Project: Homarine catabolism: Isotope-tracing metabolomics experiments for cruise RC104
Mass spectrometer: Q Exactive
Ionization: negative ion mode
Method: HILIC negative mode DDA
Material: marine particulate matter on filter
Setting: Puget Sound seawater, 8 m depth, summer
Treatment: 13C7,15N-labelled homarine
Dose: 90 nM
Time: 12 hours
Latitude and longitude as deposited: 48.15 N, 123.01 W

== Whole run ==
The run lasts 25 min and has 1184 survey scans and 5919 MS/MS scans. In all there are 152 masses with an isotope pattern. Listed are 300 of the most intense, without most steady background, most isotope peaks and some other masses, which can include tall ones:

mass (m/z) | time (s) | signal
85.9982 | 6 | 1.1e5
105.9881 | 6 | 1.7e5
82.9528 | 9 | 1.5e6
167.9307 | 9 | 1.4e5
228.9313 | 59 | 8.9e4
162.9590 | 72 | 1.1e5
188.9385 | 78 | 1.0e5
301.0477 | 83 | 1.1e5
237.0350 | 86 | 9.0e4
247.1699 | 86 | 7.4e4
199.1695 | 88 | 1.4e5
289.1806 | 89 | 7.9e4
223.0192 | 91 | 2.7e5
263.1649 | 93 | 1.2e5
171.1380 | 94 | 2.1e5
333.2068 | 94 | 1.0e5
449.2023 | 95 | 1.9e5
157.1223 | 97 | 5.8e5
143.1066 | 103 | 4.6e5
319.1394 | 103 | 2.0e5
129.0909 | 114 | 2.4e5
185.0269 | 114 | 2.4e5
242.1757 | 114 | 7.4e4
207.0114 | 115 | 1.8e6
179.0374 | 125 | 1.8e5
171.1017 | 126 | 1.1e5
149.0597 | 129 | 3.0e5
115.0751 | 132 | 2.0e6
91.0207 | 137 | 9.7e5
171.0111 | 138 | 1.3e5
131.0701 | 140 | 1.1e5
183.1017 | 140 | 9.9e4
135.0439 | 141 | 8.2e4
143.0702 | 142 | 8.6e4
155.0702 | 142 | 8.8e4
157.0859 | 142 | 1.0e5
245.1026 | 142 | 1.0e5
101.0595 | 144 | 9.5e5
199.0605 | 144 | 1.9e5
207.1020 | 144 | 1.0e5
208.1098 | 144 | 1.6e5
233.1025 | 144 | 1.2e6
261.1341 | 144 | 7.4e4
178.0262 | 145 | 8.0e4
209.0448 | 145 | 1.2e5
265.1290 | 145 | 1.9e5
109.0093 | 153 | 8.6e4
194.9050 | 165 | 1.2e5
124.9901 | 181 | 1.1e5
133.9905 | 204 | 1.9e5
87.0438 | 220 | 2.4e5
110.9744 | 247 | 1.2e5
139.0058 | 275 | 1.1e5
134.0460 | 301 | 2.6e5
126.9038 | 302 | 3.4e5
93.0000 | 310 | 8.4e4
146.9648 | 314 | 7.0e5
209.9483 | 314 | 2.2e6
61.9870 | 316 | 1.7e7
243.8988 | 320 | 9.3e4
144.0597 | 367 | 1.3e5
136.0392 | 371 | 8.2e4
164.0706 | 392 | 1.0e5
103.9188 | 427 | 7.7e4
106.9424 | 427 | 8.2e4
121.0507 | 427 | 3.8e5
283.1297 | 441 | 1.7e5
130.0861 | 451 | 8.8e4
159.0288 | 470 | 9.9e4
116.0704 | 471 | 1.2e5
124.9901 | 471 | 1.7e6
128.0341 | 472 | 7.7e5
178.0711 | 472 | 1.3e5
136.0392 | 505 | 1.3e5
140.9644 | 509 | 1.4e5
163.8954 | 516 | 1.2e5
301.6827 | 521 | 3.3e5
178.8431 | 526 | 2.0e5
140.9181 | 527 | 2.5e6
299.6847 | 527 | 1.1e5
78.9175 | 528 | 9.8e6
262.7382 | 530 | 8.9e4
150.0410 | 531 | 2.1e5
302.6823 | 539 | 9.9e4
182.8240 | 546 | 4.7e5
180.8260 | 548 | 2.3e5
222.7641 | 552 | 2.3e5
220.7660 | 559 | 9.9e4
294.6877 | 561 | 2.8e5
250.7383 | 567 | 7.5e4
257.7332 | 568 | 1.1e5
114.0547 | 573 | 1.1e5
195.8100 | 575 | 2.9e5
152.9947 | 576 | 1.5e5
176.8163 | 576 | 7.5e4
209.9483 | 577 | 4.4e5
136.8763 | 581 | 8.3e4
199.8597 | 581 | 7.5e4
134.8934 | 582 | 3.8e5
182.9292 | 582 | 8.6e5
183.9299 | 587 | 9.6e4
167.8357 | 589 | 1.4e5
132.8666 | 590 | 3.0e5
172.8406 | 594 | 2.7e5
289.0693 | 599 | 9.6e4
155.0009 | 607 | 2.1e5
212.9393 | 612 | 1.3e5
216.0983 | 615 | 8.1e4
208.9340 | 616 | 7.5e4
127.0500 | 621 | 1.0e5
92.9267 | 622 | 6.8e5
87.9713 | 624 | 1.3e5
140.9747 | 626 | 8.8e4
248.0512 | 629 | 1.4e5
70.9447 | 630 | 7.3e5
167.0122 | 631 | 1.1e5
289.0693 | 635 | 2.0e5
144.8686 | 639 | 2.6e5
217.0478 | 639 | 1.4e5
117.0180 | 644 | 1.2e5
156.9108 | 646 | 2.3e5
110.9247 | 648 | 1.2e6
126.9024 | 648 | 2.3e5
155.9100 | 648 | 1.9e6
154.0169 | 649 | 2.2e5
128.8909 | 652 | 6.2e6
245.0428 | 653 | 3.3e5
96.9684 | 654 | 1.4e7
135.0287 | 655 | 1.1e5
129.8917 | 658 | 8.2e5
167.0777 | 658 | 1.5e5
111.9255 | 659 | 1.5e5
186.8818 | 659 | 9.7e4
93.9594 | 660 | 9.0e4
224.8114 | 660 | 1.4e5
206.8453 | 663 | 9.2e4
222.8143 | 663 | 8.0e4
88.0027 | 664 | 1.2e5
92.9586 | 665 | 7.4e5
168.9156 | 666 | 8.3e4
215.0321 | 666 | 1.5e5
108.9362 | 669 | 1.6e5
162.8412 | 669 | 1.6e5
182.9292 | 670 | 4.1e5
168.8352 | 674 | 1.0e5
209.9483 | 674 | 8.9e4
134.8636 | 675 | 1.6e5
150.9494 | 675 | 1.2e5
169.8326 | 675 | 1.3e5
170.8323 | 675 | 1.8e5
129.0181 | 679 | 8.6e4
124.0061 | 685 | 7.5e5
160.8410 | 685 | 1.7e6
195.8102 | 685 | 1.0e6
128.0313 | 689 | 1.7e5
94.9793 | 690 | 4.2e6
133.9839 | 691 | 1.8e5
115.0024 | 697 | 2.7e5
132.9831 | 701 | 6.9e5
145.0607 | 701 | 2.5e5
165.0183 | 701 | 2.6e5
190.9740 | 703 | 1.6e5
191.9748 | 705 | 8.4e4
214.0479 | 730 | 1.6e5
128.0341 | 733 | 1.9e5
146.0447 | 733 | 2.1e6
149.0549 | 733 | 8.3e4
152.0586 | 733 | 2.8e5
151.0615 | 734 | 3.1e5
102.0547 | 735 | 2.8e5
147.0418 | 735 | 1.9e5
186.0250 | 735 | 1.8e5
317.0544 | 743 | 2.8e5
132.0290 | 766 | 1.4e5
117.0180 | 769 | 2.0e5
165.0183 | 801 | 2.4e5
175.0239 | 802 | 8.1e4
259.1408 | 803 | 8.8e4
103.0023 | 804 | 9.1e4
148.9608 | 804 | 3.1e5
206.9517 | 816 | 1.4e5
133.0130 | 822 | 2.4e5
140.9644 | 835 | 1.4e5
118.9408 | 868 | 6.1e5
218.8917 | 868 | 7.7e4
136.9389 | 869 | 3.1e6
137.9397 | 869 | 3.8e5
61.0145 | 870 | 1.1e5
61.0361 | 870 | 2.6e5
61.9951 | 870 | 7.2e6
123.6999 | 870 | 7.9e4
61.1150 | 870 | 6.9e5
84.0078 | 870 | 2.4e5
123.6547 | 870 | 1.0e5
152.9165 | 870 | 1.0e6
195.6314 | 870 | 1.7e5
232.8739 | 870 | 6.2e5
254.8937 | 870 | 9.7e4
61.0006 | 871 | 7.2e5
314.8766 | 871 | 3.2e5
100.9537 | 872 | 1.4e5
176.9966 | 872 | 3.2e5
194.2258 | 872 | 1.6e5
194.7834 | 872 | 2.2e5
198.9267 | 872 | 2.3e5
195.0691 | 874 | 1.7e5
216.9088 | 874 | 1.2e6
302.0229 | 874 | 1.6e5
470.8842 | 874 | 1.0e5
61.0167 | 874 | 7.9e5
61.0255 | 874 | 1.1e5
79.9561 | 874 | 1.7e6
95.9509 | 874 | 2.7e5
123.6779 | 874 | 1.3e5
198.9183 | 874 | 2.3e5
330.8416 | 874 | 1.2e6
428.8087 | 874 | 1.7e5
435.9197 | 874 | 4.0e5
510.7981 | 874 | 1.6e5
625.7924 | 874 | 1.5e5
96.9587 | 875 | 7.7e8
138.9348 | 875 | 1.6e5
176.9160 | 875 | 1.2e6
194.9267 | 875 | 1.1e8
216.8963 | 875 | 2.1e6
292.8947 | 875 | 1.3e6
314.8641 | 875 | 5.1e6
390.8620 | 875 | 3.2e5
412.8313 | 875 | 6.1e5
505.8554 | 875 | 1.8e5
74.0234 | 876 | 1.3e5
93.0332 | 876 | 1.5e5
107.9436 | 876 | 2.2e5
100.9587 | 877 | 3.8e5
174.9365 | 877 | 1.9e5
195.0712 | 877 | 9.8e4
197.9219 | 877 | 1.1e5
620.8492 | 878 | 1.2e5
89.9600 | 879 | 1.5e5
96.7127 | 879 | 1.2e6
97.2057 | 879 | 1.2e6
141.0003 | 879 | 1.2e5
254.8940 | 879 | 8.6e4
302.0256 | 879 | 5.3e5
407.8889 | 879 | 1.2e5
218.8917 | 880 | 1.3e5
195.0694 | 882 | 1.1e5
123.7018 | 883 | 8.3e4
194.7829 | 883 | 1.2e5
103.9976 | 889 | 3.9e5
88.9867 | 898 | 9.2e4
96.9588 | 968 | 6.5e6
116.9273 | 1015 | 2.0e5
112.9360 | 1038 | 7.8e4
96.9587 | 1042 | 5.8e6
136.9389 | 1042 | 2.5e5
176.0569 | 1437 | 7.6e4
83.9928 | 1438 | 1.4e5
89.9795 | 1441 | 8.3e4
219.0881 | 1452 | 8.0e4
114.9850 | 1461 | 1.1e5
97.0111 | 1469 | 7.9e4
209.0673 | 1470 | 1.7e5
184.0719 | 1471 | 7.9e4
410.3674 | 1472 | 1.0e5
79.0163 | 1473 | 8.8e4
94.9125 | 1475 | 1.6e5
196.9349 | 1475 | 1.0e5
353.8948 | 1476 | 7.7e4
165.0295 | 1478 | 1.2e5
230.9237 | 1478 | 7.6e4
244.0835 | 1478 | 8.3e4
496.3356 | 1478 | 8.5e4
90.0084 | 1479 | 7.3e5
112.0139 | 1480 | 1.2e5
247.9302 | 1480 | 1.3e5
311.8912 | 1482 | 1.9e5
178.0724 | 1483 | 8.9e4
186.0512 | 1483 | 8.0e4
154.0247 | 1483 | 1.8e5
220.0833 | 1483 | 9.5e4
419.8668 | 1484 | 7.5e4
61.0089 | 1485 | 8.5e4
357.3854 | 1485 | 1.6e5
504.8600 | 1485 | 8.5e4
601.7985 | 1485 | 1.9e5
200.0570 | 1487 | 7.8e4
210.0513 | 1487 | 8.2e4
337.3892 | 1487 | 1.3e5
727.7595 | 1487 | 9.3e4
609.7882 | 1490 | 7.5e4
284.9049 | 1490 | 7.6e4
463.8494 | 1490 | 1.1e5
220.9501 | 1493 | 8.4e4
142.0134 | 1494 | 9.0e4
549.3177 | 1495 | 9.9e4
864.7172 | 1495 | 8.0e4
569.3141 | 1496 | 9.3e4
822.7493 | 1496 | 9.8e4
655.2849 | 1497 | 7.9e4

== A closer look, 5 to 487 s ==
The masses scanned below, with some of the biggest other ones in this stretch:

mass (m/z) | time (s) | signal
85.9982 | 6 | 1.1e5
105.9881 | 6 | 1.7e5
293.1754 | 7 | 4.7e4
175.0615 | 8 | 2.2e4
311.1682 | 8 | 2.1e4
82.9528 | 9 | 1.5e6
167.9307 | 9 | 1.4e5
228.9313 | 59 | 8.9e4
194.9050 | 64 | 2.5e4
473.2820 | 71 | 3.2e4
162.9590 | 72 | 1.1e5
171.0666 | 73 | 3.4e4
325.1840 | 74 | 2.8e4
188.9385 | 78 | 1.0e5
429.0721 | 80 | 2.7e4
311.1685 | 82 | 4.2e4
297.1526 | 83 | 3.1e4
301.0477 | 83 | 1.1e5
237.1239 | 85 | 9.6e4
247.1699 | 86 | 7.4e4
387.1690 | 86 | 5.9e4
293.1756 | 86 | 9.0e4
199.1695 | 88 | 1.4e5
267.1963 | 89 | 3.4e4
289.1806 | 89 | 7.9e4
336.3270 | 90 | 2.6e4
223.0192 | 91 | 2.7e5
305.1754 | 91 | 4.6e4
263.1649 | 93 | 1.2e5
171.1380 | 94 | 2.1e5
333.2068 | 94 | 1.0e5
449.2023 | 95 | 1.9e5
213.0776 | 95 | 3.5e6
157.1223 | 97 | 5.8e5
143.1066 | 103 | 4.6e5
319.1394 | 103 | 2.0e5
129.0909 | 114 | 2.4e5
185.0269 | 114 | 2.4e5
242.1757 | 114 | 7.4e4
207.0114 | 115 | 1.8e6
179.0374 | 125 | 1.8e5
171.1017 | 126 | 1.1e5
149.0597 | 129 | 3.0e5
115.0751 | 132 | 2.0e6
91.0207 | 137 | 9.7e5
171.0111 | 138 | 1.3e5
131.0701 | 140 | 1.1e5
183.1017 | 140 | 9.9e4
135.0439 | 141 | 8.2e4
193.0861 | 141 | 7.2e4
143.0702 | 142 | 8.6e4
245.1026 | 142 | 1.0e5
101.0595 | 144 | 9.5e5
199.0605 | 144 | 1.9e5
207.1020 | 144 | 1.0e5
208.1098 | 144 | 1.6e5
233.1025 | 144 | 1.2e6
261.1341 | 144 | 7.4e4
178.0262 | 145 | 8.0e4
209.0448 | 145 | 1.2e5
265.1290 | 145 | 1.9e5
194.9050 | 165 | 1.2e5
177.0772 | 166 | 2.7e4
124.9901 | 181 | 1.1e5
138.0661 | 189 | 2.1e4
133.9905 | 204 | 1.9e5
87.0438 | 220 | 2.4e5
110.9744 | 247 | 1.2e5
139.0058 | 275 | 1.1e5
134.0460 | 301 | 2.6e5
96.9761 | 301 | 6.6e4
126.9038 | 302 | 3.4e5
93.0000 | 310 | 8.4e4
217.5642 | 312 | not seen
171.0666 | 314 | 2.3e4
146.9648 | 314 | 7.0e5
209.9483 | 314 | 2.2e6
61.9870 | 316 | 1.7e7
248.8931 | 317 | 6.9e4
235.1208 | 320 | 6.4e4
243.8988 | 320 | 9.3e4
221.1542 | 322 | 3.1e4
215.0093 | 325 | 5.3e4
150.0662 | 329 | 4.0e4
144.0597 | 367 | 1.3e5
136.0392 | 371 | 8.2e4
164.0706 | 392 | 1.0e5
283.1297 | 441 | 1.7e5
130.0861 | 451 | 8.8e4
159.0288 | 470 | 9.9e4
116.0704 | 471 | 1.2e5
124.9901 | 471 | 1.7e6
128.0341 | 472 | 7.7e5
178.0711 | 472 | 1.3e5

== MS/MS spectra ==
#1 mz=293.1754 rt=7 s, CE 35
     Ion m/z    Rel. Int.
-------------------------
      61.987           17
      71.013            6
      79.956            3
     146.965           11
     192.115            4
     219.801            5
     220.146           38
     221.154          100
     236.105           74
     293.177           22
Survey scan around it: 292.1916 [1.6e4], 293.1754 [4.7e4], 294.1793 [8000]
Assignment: Ion formula C17H25O4-; adduct and structure open. This scan alone may not settle the call.

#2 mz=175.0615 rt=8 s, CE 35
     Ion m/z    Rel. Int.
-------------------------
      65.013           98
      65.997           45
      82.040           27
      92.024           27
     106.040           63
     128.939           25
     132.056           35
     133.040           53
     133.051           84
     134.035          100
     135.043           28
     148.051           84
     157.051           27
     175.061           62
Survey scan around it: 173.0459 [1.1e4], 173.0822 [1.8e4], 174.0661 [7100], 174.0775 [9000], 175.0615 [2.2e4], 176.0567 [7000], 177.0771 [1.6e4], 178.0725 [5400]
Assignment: Mass differences fit H2O to 157.051, HCN to 148.051, C2H2O to 133.051, HNCO to 132.056. Low-mass fragments fit 133.051 C5H9O4-.

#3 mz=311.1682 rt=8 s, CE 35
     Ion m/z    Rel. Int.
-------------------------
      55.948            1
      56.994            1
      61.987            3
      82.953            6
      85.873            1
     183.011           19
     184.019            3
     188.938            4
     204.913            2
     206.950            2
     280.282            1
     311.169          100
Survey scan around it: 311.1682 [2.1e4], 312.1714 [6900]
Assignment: Tentative composition C17H27O3S-. This scan alone may not settle the call.

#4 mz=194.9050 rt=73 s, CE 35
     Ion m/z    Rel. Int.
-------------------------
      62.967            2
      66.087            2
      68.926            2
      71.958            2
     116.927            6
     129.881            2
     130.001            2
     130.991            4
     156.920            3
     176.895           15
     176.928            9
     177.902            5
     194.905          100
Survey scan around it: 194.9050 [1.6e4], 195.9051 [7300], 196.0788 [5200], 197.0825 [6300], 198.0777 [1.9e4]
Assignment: Likely inorganic or metal-containing ion.

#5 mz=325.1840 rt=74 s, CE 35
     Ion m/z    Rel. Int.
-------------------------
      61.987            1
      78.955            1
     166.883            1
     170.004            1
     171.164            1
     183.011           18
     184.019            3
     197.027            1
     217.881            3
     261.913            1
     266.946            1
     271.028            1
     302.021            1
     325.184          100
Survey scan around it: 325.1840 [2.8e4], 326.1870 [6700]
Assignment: Ion formula C18H29O3S-; adduct and structure open. This scan alone may not settle the call.

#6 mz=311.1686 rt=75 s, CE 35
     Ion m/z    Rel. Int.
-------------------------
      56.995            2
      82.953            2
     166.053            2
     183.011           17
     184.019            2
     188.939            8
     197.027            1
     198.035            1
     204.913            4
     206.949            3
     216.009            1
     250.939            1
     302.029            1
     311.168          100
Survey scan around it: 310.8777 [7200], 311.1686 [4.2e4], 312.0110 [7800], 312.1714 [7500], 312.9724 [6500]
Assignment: C17H27O3S-; most likely C17H28O3S as [M-H]-. No structure assigned.

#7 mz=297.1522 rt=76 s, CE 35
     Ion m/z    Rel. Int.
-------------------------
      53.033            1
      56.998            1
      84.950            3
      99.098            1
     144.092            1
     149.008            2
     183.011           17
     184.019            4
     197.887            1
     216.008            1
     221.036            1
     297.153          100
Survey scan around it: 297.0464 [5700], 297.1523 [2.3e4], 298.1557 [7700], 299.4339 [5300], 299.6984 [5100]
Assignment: Likely metal adduct ion.

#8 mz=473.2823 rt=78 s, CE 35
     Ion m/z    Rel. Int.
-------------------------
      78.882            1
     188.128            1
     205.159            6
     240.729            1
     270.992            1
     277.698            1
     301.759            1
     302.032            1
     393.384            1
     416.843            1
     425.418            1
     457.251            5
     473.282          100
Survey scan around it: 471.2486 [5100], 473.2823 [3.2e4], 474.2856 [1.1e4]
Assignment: Ion formula C28H42O4P-; adduct and structure open. This scan alone may not settle the call.

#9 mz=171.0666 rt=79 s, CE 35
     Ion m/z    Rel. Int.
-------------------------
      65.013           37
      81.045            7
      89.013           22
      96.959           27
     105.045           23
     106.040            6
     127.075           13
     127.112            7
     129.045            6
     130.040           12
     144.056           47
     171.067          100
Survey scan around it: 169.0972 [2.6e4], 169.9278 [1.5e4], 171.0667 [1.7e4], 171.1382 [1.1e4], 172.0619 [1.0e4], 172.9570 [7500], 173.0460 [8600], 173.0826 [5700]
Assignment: Tentative composition C9H7N4-. Possibly formed in the source.

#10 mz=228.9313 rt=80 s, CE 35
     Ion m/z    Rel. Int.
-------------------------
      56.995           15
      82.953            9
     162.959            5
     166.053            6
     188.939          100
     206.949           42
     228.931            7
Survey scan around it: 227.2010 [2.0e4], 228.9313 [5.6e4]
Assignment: Likely inorganic or metal-containing ion.

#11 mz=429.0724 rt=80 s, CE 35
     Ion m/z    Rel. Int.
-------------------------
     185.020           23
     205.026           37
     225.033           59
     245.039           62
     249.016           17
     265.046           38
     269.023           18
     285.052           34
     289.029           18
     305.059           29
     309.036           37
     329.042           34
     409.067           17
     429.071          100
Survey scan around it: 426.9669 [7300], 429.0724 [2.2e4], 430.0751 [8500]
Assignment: Mass differences fit HF to 409.067.

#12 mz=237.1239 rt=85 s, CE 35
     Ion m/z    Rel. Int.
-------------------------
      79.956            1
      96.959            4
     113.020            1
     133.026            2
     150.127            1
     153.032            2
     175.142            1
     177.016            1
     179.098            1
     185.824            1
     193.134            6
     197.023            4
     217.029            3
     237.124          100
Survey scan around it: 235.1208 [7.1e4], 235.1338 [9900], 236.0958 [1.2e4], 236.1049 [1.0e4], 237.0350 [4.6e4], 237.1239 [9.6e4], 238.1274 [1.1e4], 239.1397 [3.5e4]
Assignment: Tentative composition C12H17N2O3-.

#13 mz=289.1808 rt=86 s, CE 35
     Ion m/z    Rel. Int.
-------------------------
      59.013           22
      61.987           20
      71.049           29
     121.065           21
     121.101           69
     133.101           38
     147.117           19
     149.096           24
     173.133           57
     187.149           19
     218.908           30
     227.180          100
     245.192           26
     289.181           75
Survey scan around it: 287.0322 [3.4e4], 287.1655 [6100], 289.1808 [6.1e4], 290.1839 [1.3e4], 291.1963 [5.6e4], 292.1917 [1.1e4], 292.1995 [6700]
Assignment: Tentative composition C18H25O3-. This scan alone may not settle the call.

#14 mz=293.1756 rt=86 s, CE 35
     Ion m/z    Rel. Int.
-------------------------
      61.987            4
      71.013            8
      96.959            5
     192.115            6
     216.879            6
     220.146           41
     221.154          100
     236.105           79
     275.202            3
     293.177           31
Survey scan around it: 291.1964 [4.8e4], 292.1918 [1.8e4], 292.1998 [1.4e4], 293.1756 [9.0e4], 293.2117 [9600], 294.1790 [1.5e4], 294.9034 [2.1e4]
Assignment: Ion formula C17H25O4-; adduct and structure open. This scan alone may not settle the call.

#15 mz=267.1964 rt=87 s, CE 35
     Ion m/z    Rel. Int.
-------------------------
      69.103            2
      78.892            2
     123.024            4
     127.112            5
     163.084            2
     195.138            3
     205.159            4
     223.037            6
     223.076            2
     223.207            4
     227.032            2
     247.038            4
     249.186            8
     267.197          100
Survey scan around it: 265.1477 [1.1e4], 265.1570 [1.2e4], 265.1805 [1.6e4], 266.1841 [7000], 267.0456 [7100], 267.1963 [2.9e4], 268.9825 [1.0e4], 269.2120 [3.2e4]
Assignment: Ion formula C16H27O3-; adduct and structure open.

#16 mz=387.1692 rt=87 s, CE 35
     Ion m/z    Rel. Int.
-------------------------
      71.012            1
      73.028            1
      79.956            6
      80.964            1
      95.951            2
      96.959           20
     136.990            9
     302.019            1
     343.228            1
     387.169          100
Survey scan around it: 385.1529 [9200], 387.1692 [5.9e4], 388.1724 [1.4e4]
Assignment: C15H31O9S-; most likely C15H32O9S as [M-H]-. No structure assigned.

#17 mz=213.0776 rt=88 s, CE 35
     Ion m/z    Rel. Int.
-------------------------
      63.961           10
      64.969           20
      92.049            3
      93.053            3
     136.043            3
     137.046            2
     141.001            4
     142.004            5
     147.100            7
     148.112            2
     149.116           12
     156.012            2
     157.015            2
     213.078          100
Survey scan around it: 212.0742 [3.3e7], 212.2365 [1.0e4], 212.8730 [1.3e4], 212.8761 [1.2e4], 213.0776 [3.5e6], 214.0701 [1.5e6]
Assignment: Mass differences fit C4H8 to 157.015. Low-mass fragments fit 157.015 C6H5O5-.

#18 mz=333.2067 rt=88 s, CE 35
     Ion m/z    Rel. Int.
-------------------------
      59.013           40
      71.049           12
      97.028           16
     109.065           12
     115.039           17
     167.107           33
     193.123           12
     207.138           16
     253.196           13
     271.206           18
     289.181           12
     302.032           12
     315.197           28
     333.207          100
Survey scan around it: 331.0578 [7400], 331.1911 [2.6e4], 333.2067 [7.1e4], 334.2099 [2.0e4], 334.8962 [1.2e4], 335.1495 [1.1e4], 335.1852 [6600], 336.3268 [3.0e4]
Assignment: C20H29O4-; most likely C20H30O4 as [M-H]-. No structure assigned.

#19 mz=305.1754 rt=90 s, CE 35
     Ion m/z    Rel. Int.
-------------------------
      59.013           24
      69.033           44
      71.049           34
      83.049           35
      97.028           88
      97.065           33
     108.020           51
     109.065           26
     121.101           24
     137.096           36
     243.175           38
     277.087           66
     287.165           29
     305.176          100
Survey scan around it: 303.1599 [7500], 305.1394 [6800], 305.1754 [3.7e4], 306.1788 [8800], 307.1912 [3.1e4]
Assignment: Tentative composition C18H25O4-.

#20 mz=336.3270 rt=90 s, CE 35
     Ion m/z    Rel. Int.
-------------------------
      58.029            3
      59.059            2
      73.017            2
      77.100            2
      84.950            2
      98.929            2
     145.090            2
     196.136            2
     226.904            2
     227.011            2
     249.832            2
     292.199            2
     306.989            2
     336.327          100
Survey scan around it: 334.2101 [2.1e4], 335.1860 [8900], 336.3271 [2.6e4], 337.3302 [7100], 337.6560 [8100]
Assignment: Tentative composition C22H42NO-. This scan alone may not settle the call.

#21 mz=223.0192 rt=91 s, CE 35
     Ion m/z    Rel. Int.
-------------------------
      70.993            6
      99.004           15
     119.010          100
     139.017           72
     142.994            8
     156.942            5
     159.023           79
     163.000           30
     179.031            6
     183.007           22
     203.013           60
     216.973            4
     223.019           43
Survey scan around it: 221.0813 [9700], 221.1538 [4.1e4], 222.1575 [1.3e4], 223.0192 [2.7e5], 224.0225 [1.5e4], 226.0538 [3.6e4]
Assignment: Tentative composition C6H5F6O2-.

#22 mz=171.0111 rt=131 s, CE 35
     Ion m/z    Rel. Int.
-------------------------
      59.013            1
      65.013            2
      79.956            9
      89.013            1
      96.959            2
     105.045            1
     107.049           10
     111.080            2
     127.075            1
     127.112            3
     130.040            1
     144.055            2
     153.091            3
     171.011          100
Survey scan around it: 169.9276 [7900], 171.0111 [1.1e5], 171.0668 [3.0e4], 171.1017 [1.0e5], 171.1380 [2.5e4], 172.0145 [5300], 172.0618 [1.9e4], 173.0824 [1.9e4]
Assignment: Ion formula C7H7O3S-; adduct and structure open. This scan alone may not settle the call. The spectrum may be mixed.

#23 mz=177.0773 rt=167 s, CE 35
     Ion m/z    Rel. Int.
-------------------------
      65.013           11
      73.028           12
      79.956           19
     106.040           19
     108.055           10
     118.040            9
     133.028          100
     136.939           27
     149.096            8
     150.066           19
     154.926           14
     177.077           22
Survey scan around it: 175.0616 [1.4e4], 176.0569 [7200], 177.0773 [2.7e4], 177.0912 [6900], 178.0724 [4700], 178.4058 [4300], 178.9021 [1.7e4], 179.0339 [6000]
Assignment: Tentative composition C7H13O5-. Another ion of the same compound would help confirm this. Much of the strong signal is not assigned to this ion.

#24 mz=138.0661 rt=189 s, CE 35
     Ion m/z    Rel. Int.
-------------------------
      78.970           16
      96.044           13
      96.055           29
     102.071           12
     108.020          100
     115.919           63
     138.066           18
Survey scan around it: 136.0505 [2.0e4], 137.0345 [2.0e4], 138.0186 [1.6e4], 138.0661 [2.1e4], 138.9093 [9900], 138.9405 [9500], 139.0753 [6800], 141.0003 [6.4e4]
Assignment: Mass differences fit C2H2O to 96.055. Low-mass fragments fit 108.020 C4H2N3O-.

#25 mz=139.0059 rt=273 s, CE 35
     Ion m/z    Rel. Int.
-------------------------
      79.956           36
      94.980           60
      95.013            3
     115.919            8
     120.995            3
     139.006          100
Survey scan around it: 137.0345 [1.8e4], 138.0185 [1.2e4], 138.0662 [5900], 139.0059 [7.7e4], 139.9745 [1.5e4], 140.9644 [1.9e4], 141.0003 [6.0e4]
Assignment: Likely inorganic or metal-containing ion.

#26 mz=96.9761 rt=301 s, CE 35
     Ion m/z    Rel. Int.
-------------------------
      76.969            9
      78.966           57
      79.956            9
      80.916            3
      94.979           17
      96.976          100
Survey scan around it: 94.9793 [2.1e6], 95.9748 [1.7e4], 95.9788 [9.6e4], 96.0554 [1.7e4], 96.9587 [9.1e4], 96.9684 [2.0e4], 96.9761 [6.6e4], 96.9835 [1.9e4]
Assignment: Likely inorganic or metal-containing ion. The spectrum may be mixed.

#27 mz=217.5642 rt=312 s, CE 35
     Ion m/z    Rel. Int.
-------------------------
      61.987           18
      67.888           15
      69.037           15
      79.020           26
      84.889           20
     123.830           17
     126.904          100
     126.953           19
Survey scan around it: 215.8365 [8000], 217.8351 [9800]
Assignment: Likely inorganic or metal-containing ion.

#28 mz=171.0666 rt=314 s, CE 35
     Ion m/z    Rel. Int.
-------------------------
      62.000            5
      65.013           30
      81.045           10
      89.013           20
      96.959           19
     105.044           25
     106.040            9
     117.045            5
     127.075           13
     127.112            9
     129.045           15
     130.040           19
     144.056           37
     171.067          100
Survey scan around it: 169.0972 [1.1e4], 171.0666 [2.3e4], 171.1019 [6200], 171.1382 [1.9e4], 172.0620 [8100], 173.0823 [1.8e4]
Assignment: Mass differences fit HCN to 144.056. The spectrum may be mixed.

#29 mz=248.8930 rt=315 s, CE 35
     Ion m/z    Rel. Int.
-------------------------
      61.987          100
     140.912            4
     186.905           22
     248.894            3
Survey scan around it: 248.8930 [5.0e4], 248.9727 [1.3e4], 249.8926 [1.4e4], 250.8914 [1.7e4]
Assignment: Likely inorganic or metal-containing ion.

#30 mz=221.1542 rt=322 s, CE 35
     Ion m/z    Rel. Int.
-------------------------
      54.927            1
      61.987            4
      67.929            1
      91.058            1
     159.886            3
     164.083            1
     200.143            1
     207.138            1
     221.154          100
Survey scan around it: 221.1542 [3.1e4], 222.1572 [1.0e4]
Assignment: Ion formula C14H21O2-; adduct and structure open. Possibly formed in the source.

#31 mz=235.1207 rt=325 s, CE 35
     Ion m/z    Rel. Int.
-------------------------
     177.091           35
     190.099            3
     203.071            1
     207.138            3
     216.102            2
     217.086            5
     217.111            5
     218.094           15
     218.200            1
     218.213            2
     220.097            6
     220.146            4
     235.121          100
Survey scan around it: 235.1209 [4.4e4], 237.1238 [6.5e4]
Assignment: Mass differences fit NH3 to 218.094, H2O to 217.111.

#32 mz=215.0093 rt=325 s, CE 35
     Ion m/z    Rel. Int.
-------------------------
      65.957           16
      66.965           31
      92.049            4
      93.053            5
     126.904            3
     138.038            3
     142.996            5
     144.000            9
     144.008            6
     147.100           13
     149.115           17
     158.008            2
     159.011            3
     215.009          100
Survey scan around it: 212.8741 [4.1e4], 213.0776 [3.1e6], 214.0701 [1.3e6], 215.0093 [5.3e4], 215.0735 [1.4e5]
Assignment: Tentative composition C10H3N2O4-. This spectrum alone may not be enough to confirm it. The spectrum may be mixed.

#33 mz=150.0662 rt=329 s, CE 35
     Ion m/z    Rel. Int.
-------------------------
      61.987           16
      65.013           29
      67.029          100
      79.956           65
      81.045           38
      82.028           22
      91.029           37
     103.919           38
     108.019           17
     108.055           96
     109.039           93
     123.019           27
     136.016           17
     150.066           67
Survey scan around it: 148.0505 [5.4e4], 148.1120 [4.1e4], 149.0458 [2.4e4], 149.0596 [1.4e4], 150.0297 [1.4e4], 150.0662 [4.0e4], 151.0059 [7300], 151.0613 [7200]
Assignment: Mass differences fit C2H2O to 108.055, C3H6 to 108.019.

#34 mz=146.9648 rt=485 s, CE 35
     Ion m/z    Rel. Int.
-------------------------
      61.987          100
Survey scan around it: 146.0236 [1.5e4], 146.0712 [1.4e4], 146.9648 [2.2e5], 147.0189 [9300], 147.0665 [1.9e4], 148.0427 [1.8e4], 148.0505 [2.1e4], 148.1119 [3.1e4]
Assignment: Likely inorganic or metal-containing ion. This scan alone may not settle the call.

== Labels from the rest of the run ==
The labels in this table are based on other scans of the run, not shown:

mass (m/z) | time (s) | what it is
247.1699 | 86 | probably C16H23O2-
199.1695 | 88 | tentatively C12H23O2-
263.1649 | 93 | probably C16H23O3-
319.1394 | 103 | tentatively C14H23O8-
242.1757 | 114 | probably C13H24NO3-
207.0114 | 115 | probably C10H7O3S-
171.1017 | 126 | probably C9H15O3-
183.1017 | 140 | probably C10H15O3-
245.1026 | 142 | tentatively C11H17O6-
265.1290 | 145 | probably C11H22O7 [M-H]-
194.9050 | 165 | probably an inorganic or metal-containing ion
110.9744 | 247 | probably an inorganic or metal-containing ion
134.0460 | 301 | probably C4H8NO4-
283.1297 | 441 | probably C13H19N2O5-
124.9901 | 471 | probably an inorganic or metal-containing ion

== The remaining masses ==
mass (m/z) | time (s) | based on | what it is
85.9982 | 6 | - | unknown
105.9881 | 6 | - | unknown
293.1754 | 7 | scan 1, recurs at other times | probably C17H25O4- (perhaps background, or a peak's tail)
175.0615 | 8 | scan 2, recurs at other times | unknown (perhaps background, or a peak's tail)
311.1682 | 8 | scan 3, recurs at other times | tentatively C17H27O3S- (perhaps background, or a peak's tail)
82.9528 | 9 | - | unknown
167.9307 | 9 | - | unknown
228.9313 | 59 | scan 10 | probably an inorganic or metal-containing ion
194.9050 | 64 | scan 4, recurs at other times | probably an inorganic or metal-containing ion (perhaps background, or a peak's tail)
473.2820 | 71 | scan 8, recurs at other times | probably C28H42O4P- (perhaps background, or a peak's tail)
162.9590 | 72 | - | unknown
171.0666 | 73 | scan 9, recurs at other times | tentatively C9H7N4- (perhaps background, or a peak's tail)
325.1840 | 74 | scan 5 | probably C18H29O3S-
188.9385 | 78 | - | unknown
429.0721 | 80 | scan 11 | unknown
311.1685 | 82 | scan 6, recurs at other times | probably C17H28O3S [M-H]- (perhaps background, or a peak's tail)
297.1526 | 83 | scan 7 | probably a metal adduct ion
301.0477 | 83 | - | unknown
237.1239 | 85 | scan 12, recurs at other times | tentatively C12H17N2O3- (perhaps background, or a peak's tail)
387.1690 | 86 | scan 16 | probably C15H32O9S [M-H]-
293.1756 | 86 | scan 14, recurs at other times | probably C17H25O4- (perhaps background, or a peak's tail)
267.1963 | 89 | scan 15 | probably C16H27O3-
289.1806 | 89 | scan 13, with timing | C18H25O3-, probably an in-source fragment of the molecule that gives 333.2068 (C20H30O4)
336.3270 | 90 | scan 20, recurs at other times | tentatively C22H42NO- (perhaps background, or a peak's tail)
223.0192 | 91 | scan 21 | tentatively C6H5F6O2-
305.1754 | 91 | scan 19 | tentatively C18H25O4-
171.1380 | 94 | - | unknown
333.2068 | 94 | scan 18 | probably C20H30O4 [M-H]-
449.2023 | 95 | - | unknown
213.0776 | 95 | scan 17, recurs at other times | unknown (perhaps background, or a peak's tail)
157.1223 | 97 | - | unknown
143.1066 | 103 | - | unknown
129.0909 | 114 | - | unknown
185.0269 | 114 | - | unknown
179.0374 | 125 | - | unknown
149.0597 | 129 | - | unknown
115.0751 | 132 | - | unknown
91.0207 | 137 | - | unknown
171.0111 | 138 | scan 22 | probably C7H7O3S- (the spectrum may be mixed)
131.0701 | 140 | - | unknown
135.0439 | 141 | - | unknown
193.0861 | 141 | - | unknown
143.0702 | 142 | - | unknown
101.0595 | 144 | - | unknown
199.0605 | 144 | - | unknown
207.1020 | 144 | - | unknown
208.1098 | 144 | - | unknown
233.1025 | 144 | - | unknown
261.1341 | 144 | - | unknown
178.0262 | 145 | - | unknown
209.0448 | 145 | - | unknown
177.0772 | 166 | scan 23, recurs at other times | tentatively C7H13O5- (the spectrum may be mixed) (perhaps background, or a peak's tail)
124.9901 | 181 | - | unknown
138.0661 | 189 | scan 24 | unknown
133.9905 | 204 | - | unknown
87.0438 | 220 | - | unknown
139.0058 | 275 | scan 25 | probably an inorganic or metal-containing ion
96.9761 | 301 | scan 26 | probably an inorganic or metal-containing ion
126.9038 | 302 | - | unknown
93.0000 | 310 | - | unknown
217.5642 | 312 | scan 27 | probably an inorganic or metal-containing ion (not in the survey scan, so doubtful)
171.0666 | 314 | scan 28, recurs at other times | unknown (perhaps background, or a peak's tail)
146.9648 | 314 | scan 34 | probably an inorganic or metal-containing ion
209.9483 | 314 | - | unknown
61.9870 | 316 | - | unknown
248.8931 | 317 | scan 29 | probably an inorganic or metal-containing ion
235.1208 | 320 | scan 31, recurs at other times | unknown (perhaps background, or a peak's tail)
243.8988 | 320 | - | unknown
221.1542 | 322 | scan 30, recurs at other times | probably C14H21O2- (perhaps background, or a peak's tail)
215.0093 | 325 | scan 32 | tentatively C10H3N2O4- (the spectrum may be mixed)
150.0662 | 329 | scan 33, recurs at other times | unknown (perhaps background, or a peak's tail)
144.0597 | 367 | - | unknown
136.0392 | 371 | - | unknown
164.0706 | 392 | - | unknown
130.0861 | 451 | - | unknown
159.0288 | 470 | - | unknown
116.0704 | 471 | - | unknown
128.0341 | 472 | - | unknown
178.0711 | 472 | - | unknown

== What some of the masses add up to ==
- At 94 s, 2 masses probably come from one molecule, C20H30O4: 333.2068 [M-H]- and 289.1806 fragment.